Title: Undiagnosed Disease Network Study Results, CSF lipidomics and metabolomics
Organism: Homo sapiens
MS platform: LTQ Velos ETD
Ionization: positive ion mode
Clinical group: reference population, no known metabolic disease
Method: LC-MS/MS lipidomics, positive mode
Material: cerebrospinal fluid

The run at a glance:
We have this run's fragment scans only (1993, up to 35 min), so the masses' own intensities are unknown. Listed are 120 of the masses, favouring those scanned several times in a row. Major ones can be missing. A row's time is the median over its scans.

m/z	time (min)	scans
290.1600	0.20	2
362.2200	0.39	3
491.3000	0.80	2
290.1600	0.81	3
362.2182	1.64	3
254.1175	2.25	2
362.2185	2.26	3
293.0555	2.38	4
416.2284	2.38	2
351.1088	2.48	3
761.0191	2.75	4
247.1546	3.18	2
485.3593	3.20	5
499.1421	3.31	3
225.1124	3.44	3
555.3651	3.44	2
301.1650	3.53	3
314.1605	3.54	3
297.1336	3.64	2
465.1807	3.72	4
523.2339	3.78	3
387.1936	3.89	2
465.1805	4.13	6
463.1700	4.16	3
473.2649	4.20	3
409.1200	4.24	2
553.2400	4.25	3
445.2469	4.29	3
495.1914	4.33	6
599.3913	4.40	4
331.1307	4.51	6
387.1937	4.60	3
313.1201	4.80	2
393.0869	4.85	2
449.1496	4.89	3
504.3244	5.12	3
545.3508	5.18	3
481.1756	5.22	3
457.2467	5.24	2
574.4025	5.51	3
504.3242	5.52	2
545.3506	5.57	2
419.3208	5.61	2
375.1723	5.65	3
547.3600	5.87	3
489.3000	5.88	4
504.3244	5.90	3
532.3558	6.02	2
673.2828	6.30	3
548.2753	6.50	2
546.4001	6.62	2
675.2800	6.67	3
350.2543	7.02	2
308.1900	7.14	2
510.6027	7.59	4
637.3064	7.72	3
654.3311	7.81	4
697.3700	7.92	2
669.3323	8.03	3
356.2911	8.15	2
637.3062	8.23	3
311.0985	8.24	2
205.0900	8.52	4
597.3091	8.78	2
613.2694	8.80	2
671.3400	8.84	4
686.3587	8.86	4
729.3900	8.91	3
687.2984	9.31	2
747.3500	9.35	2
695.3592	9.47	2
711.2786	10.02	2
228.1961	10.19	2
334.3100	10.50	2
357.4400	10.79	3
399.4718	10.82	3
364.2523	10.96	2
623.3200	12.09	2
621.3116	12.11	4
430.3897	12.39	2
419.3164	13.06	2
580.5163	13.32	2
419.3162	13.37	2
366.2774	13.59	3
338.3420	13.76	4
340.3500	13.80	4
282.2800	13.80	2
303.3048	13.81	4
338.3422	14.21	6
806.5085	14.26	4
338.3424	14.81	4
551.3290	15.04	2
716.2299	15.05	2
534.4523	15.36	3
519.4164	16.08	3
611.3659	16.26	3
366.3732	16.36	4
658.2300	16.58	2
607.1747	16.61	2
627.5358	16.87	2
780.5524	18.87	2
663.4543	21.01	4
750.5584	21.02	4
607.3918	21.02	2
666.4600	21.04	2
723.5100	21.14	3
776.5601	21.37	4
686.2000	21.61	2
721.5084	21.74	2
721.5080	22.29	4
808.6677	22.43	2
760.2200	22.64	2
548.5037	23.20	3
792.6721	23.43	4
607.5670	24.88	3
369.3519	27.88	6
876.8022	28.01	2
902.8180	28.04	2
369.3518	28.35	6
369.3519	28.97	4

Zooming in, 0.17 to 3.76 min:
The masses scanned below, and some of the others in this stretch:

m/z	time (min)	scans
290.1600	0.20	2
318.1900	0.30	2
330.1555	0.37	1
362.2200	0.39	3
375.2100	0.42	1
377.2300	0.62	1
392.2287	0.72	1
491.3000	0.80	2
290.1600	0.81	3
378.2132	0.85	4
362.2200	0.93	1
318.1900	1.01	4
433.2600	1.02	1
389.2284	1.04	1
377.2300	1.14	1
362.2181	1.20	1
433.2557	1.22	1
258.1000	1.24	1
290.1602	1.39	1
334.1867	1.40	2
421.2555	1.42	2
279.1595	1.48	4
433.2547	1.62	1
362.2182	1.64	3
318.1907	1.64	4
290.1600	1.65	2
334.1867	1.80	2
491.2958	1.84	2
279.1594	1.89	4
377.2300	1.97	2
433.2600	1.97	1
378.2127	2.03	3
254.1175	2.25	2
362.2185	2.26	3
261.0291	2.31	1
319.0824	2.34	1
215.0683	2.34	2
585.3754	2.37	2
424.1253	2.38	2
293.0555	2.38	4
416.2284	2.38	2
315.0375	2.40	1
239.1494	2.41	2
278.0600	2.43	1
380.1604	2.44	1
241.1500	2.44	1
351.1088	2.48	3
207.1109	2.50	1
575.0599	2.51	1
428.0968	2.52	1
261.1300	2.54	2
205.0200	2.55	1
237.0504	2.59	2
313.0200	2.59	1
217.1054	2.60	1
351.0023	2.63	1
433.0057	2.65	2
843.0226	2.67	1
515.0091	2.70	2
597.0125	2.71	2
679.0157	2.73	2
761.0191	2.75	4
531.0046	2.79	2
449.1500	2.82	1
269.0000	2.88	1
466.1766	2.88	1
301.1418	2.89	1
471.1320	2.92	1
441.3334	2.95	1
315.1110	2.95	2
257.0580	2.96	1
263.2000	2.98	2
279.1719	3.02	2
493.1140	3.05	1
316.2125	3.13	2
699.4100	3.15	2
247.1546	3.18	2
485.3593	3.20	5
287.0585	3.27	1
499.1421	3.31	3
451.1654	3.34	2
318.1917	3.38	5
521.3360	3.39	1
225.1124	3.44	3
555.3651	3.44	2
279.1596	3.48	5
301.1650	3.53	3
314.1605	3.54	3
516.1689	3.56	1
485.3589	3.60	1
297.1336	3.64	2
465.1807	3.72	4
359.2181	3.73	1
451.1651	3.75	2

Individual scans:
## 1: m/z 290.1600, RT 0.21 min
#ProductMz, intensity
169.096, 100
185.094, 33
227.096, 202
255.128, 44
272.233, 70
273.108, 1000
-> The ion is C13H24NO6+. A better scan would help confirm this. Much of the strong signal is not assigned to this ion.

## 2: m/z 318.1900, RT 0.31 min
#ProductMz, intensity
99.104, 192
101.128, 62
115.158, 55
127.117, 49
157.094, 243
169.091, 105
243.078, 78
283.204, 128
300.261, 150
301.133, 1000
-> The ion is C15H28NO6+. A better scan would help confirm this. Much of the strong signal is not assigned to this ion.

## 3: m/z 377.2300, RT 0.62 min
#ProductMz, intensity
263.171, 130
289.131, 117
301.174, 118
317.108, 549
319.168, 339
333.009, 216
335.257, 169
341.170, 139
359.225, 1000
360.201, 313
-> Best ion formula, uncertain: C20H34NaO5+. A better scan would help confirm this. Much of the strong signal is not assigned to this ion.

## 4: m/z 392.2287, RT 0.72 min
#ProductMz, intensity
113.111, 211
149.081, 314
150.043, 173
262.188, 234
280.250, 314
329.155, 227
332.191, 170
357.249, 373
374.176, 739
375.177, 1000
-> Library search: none. Formula: undetermined. Small ions: 149.081 C6H13O4+.

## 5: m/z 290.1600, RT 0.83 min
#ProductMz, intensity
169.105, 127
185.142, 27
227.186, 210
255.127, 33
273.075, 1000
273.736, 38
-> The ion is C13H24NO6+. A better scan would help confirm this. Much of the strong signal is not assigned to this ion.

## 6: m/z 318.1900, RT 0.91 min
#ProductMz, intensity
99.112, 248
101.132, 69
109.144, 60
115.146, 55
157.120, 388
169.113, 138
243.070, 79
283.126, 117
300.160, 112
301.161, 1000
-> The ion is C15H28NO6+. A better scan would help confirm this.

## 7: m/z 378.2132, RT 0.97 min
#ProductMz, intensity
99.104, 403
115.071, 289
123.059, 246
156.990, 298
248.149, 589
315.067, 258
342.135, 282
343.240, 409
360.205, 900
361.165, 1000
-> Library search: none. Formula: undetermined.

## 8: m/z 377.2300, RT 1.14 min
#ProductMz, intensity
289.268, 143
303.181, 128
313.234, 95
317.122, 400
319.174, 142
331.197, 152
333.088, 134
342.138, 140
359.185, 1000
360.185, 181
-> Best ion formula, uncertain: C20H34NaO5+. A better scan would help confirm this. Much of the strong signal is not assigned to this ion.

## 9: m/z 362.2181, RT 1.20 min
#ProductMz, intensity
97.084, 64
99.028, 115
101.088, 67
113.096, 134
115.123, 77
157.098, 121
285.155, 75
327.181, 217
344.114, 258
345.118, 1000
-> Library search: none. Formula: undetermined. Mass differences fit H2O + NH3 to 327.181. Small ions: 157.098 C7H13N2O2+, 115.123 C6H15N2+.

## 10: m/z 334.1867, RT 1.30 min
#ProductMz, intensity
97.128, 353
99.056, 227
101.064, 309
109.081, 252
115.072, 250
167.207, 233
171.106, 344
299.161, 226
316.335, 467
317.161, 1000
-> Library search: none. Formula: undetermined. Mass differences fit NH3 to 317.161. Small ions: 99.056 C4H7N2O+.

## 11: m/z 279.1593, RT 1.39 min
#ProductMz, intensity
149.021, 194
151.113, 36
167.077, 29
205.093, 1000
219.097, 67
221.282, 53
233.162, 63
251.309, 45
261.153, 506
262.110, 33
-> Best ion formula, uncertain: C16H23O4+. Much of the strong signal is not assigned to this ion.

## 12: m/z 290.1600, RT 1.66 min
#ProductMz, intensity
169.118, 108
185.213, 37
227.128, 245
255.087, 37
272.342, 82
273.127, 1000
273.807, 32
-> The ion is C13H24NO6+. A better scan would help confirm this. Much of the strong signal is not assigned to this ion.

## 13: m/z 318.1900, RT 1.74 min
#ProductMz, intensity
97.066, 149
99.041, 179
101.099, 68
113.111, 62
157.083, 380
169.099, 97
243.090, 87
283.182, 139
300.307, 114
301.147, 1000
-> The ion is C15H28NO6+. A better scan would help confirm this. Much of the strong signal is not assigned to this ion.

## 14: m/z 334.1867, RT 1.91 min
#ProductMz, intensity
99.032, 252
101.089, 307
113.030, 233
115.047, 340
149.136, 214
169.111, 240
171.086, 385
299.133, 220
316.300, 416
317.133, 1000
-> Best ion formula, uncertain: C15H28NO7+. A better scan would help confirm this. Much of the strong signal is not assigned to this ion.

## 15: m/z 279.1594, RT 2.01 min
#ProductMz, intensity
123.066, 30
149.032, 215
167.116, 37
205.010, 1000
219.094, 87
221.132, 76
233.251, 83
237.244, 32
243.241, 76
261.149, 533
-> Best ion formula, uncertain: C16H23O4+. Much of the strong signal is not assigned to this ion.

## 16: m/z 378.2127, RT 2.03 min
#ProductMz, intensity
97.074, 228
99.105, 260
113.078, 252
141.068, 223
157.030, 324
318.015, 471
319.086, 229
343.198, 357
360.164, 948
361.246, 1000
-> Best ion formula, uncertain: C17H32NO8+. A better scan would help confirm this. Much of the strong signal is not assigned to this ion.

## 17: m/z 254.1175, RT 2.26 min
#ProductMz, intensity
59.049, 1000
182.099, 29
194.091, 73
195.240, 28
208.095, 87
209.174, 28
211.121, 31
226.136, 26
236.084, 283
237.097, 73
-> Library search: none. Candidate ion formulas, none certain: C16H16NO2+, score 0.77. If right, neutral C16H15NO2, [M+H]+. Small ions: 59.049 C3H7O+.

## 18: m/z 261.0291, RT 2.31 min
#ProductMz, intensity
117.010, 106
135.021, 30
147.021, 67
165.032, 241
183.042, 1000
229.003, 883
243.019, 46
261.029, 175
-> Probably not a sample metabolite as such: calcium adduct ion, CaC8H13O7+. Estimated probability 0.67.

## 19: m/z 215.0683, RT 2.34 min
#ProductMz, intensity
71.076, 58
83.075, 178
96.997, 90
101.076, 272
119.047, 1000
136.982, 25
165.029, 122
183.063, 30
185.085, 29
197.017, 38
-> Best ion formula, uncertain: C11H12NaO3+. Estimated probability 0.68.
Fragment ions: 119.047: C6H8NaO+

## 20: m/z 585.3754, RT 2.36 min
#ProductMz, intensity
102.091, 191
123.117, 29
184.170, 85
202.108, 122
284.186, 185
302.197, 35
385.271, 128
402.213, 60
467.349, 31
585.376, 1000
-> Best ion formula, uncertain: C30H53N2O9+. Estimated probability 0.59.
Fragment ions: 102.091: C5H12NO+; 123.117: C9H15+; 184.170: C11H22NO+; 202.108: C9H16NO4+; 284.186: C15H26NO4+; 302.197: C15H28NO5+; 385.271: C20H37N2O5+; 402.213: C19H32NO8+; 467.349: C26H47N2O5+; 585.376: C30H53N2O9+ (precursor)

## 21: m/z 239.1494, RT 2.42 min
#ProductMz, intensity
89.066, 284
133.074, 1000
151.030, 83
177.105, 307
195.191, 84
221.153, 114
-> The ion is C10H23O6+. A better scan would help confirm this. Much of the strong signal is not assigned to this ion.

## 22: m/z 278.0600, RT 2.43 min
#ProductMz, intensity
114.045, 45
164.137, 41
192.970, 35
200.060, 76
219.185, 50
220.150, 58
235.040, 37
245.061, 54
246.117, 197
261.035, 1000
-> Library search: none. Candidate ion formulas, none certain: C12H12N3O3S+, score 0.53. If right, neutral C12H11N3O3S, [M+H]+. Mass differences fit NH3 to 261.035.

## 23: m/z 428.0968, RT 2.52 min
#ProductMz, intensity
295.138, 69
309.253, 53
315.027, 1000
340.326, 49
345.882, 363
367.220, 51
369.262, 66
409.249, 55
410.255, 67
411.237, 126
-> Best ion formula, uncertain: C21H23BrN3O2+. A better scan would help confirm this. Estimated probability 0.73.
Fragment ions: 315.027: C16H14BrNO+•

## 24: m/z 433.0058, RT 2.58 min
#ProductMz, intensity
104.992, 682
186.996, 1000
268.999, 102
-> Probably not a sample metabolite as such: salt cluster ion, C10H15O10Na6+. Estimated probability 0.87.

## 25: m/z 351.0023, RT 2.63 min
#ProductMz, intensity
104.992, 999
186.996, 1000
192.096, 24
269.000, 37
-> Probably not a sample metabolite as such: salt cluster ion, C8H12O8Na5+. Estimated probability 0.97.

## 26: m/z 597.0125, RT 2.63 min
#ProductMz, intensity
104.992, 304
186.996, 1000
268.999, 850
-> Probably not a sample metabolite as such: salt cluster ion, C14H21O14Na8+. Estimated probability 0.94.

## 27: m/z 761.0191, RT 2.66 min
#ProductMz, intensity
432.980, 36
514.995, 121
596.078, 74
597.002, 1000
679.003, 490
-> Probably not a sample metabolite as such: salt cluster ion, C18H27O18Na10+. A better scan would help confirm this. Estimated probability 0.84.

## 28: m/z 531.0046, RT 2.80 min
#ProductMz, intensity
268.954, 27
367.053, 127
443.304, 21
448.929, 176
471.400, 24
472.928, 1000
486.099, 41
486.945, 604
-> Reads as inorganic or metal-containing ion. Estimated probability 0.80.

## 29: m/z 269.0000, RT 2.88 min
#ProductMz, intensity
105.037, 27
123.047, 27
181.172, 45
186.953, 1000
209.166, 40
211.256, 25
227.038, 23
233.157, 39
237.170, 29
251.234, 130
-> Probably not a sample metabolite as such: salt cluster ion, C6H9O6Na4+. A better scan would help confirm this. Estimated probability 0.91.

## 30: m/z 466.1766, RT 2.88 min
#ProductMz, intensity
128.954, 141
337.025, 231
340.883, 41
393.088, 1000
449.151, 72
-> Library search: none. Candidate ion formulas, none certain: C19H34NO8P2+, score 0.12.

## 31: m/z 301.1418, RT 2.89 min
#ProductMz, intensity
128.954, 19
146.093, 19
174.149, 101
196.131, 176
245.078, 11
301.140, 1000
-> The ion is C16H22NaO4+. This ion alone may not settle the call.

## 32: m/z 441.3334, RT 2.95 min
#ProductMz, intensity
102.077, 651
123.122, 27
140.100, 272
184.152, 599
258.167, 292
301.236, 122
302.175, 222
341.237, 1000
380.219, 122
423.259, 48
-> The ion is C24H45N2O5+. A better scan would help confirm this.

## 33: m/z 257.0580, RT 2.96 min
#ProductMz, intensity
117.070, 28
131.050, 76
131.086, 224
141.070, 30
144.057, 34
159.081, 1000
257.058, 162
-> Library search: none. Candidate ion formulas, none certain: C11H14O5P+, score 0.57; C12H14ClO4+, score 0.33; C13H14KO3+, score 0.10. If right, neutral C11H13O5P, [M+H]+. Assuming C11H14O5P+: assigned product ions: 159.081 C11H11O+, 131.086 C10H11+, 131.050 C9H7O+. Mass differences fit H3PO4 to 159.081.

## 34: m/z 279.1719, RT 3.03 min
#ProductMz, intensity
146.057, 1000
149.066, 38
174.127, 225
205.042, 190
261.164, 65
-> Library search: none. Candidate ion formulas, none certain: C13H28O4P+, score 0.38.

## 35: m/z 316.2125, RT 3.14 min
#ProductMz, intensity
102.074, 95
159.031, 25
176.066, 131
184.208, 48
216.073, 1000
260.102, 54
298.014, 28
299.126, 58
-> The ion is C16H30NO5+. A better scan would help confirm this. Much of the strong signal is not assigned to this ion.

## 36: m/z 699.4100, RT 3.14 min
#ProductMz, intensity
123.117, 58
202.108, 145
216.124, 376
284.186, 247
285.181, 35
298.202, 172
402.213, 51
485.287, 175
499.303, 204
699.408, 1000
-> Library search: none. Formula: undetermined. Small ions: 123.117 C9H15+.

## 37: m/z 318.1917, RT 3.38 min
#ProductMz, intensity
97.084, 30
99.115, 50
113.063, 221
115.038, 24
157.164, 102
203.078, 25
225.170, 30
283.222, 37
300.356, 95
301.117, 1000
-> The ion is C15H28NO6+. A better scan would help confirm this. Much of the strong signal is not assigned to this ion.

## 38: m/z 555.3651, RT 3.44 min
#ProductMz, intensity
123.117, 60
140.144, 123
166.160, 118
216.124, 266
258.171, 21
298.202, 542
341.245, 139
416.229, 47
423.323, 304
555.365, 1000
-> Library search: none. Candidate ion formulas, none certain: C29H51N2O8+, score 0.74. Assuming C29H51N2O8+: assigned ions: 423.323 C24H43N2O4+, 416.229 C20H34NO8+, 341.245 C18H33N2O4+, 298.202 C16H28NO4+, 216.124 C10H18NO4+, 166.160 C11H20N+, 140.144 C9H18N+, 123.117 C9H15+. Mass differences fit C5H8O4 to 423.323.

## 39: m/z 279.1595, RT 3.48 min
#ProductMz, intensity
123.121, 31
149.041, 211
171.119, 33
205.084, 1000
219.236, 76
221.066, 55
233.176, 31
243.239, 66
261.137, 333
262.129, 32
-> The ion is C16H23O4+. A better scan would help confirm this. Much of the strong signal is not assigned to this ion.

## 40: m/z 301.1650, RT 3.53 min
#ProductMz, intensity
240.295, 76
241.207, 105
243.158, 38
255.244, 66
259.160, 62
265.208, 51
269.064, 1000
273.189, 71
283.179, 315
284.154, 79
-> Best ion formula, uncertain: C15H25O6+. This ion alone may not settle the call.

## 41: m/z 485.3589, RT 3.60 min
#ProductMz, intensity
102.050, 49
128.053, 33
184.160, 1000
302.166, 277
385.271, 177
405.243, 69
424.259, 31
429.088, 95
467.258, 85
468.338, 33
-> The ion is C26H49N2O6+. A better scan would help confirm this. Much of the strong signal is not assigned to this ion.

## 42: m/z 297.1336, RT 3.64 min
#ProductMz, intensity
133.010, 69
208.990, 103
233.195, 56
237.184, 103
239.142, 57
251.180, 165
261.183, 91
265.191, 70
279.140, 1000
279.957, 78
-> Best ion formula, uncertain: C15H21O6+. A better scan would help confirm this. Much of the strong signal is not assigned to this ion.

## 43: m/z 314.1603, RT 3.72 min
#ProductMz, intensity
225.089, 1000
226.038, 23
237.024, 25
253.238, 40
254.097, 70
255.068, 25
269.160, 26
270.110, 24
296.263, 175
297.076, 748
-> Best ion formula, uncertain: C15H24NO6+. A better scan would help confirm this. Much of the strong signal is not assigned to this ion.

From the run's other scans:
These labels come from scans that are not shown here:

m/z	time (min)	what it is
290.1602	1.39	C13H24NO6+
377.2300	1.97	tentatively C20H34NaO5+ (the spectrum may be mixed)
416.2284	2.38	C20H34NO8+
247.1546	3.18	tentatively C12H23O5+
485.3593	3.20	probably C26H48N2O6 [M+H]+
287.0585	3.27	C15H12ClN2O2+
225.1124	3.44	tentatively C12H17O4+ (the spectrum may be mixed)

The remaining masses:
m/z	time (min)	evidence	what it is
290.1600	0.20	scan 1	probably C13H24NO6+ (the spectrum may be mixed)
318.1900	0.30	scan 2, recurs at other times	probably C15H28NO6+ (the spectrum may be mixed) (perhaps background, or a peak's tail)
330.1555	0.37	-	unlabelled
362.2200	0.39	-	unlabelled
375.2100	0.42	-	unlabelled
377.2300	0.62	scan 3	tentatively C20H34NaO5+ (the spectrum may be mixed)
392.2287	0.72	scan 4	unlabelled
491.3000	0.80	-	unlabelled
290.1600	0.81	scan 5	probably C13H24NO6+ (the spectrum may be mixed)
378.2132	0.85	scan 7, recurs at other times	unlabelled (perhaps background, or a peak's tail)
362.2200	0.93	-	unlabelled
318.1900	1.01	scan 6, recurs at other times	probably C15H28NO6+ (perhaps background, or a peak's tail)
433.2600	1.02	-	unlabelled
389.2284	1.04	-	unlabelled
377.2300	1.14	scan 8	tentatively C20H34NaO5+ (the spectrum may be mixed)
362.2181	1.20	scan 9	unlabelled
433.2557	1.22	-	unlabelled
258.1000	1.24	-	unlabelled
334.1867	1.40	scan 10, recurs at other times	unlabelled (perhaps background, or a peak's tail)
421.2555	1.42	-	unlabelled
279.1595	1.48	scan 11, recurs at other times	tentatively C16H23O4+ (the spectrum may be mixed) (perhaps background, or a peak's tail)
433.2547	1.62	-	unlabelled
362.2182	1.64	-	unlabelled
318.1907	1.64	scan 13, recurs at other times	probably C15H28NO6+ (the spectrum may be mixed) (perhaps background, or a peak's tail)
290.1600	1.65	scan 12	probably C13H24NO6+ (the spectrum may be mixed)
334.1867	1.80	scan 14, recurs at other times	tentatively C15H28NO7+ (the spectrum may be mixed) (perhaps background, or a peak's tail)
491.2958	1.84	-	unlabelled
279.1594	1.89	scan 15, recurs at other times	tentatively C16H23O4+ (the spectrum may be mixed) (perhaps background, or a peak's tail)
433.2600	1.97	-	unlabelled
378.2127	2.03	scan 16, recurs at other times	tentatively C17H32NO8+ (the spectrum may be mixed) (perhaps background, or a peak's tail)
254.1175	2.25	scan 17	unlabelled
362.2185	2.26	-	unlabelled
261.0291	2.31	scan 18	probably a calcium adduct ion
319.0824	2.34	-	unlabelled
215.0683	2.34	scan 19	tentatively C11H12NaO3+
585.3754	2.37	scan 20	tentatively C30H53N2O9+
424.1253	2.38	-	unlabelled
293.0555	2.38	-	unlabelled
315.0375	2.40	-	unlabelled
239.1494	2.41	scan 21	probably C10H23O6+ (the spectrum may be mixed)
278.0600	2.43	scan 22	unlabelled
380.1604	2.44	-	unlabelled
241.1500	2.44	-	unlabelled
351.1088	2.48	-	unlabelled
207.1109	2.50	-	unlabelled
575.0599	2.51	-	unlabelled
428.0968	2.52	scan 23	tentatively C21H23BrN3O2+
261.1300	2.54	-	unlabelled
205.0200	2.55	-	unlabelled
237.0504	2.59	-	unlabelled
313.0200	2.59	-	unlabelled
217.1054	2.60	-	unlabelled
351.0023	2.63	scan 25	probably a salt cluster ion
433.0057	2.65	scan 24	probably a salt cluster ion
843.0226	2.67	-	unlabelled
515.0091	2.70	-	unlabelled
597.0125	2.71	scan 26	probably a salt cluster ion
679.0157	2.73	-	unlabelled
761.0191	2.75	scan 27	probably a salt cluster ion
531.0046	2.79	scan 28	probably an inorganic or metal-containing ion
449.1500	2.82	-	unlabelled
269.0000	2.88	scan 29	probably a salt cluster ion
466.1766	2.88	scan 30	unlabelled
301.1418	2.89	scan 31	probably C16H22NaO4+
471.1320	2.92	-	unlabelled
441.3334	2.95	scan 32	probably C24H45N2O5+
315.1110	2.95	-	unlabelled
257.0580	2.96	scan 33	unlabelled
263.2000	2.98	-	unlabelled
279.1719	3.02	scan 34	unlabelled
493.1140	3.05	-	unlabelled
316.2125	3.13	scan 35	probably C16H30NO5+ (the spectrum may be mixed)
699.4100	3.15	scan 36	unlabelled
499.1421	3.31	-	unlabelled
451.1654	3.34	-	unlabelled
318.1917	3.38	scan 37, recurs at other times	probably C15H28NO6+ (the spectrum may be mixed) (perhaps background, or a peak's tail)
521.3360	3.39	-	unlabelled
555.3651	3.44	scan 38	unlabelled
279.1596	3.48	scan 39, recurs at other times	probably C16H23O4+ (the spectrum may be mixed) (perhaps background, or a peak's tail)
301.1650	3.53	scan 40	tentatively C15H25O6+
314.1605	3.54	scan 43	tentatively C15H24NO6+ (the spectrum may be mixed)
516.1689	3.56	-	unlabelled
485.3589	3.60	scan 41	probably C26H49N2O6+ (the spectrum may be mixed)
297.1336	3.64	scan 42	tentatively C15H21O6+ (the spectrum may be mixed)
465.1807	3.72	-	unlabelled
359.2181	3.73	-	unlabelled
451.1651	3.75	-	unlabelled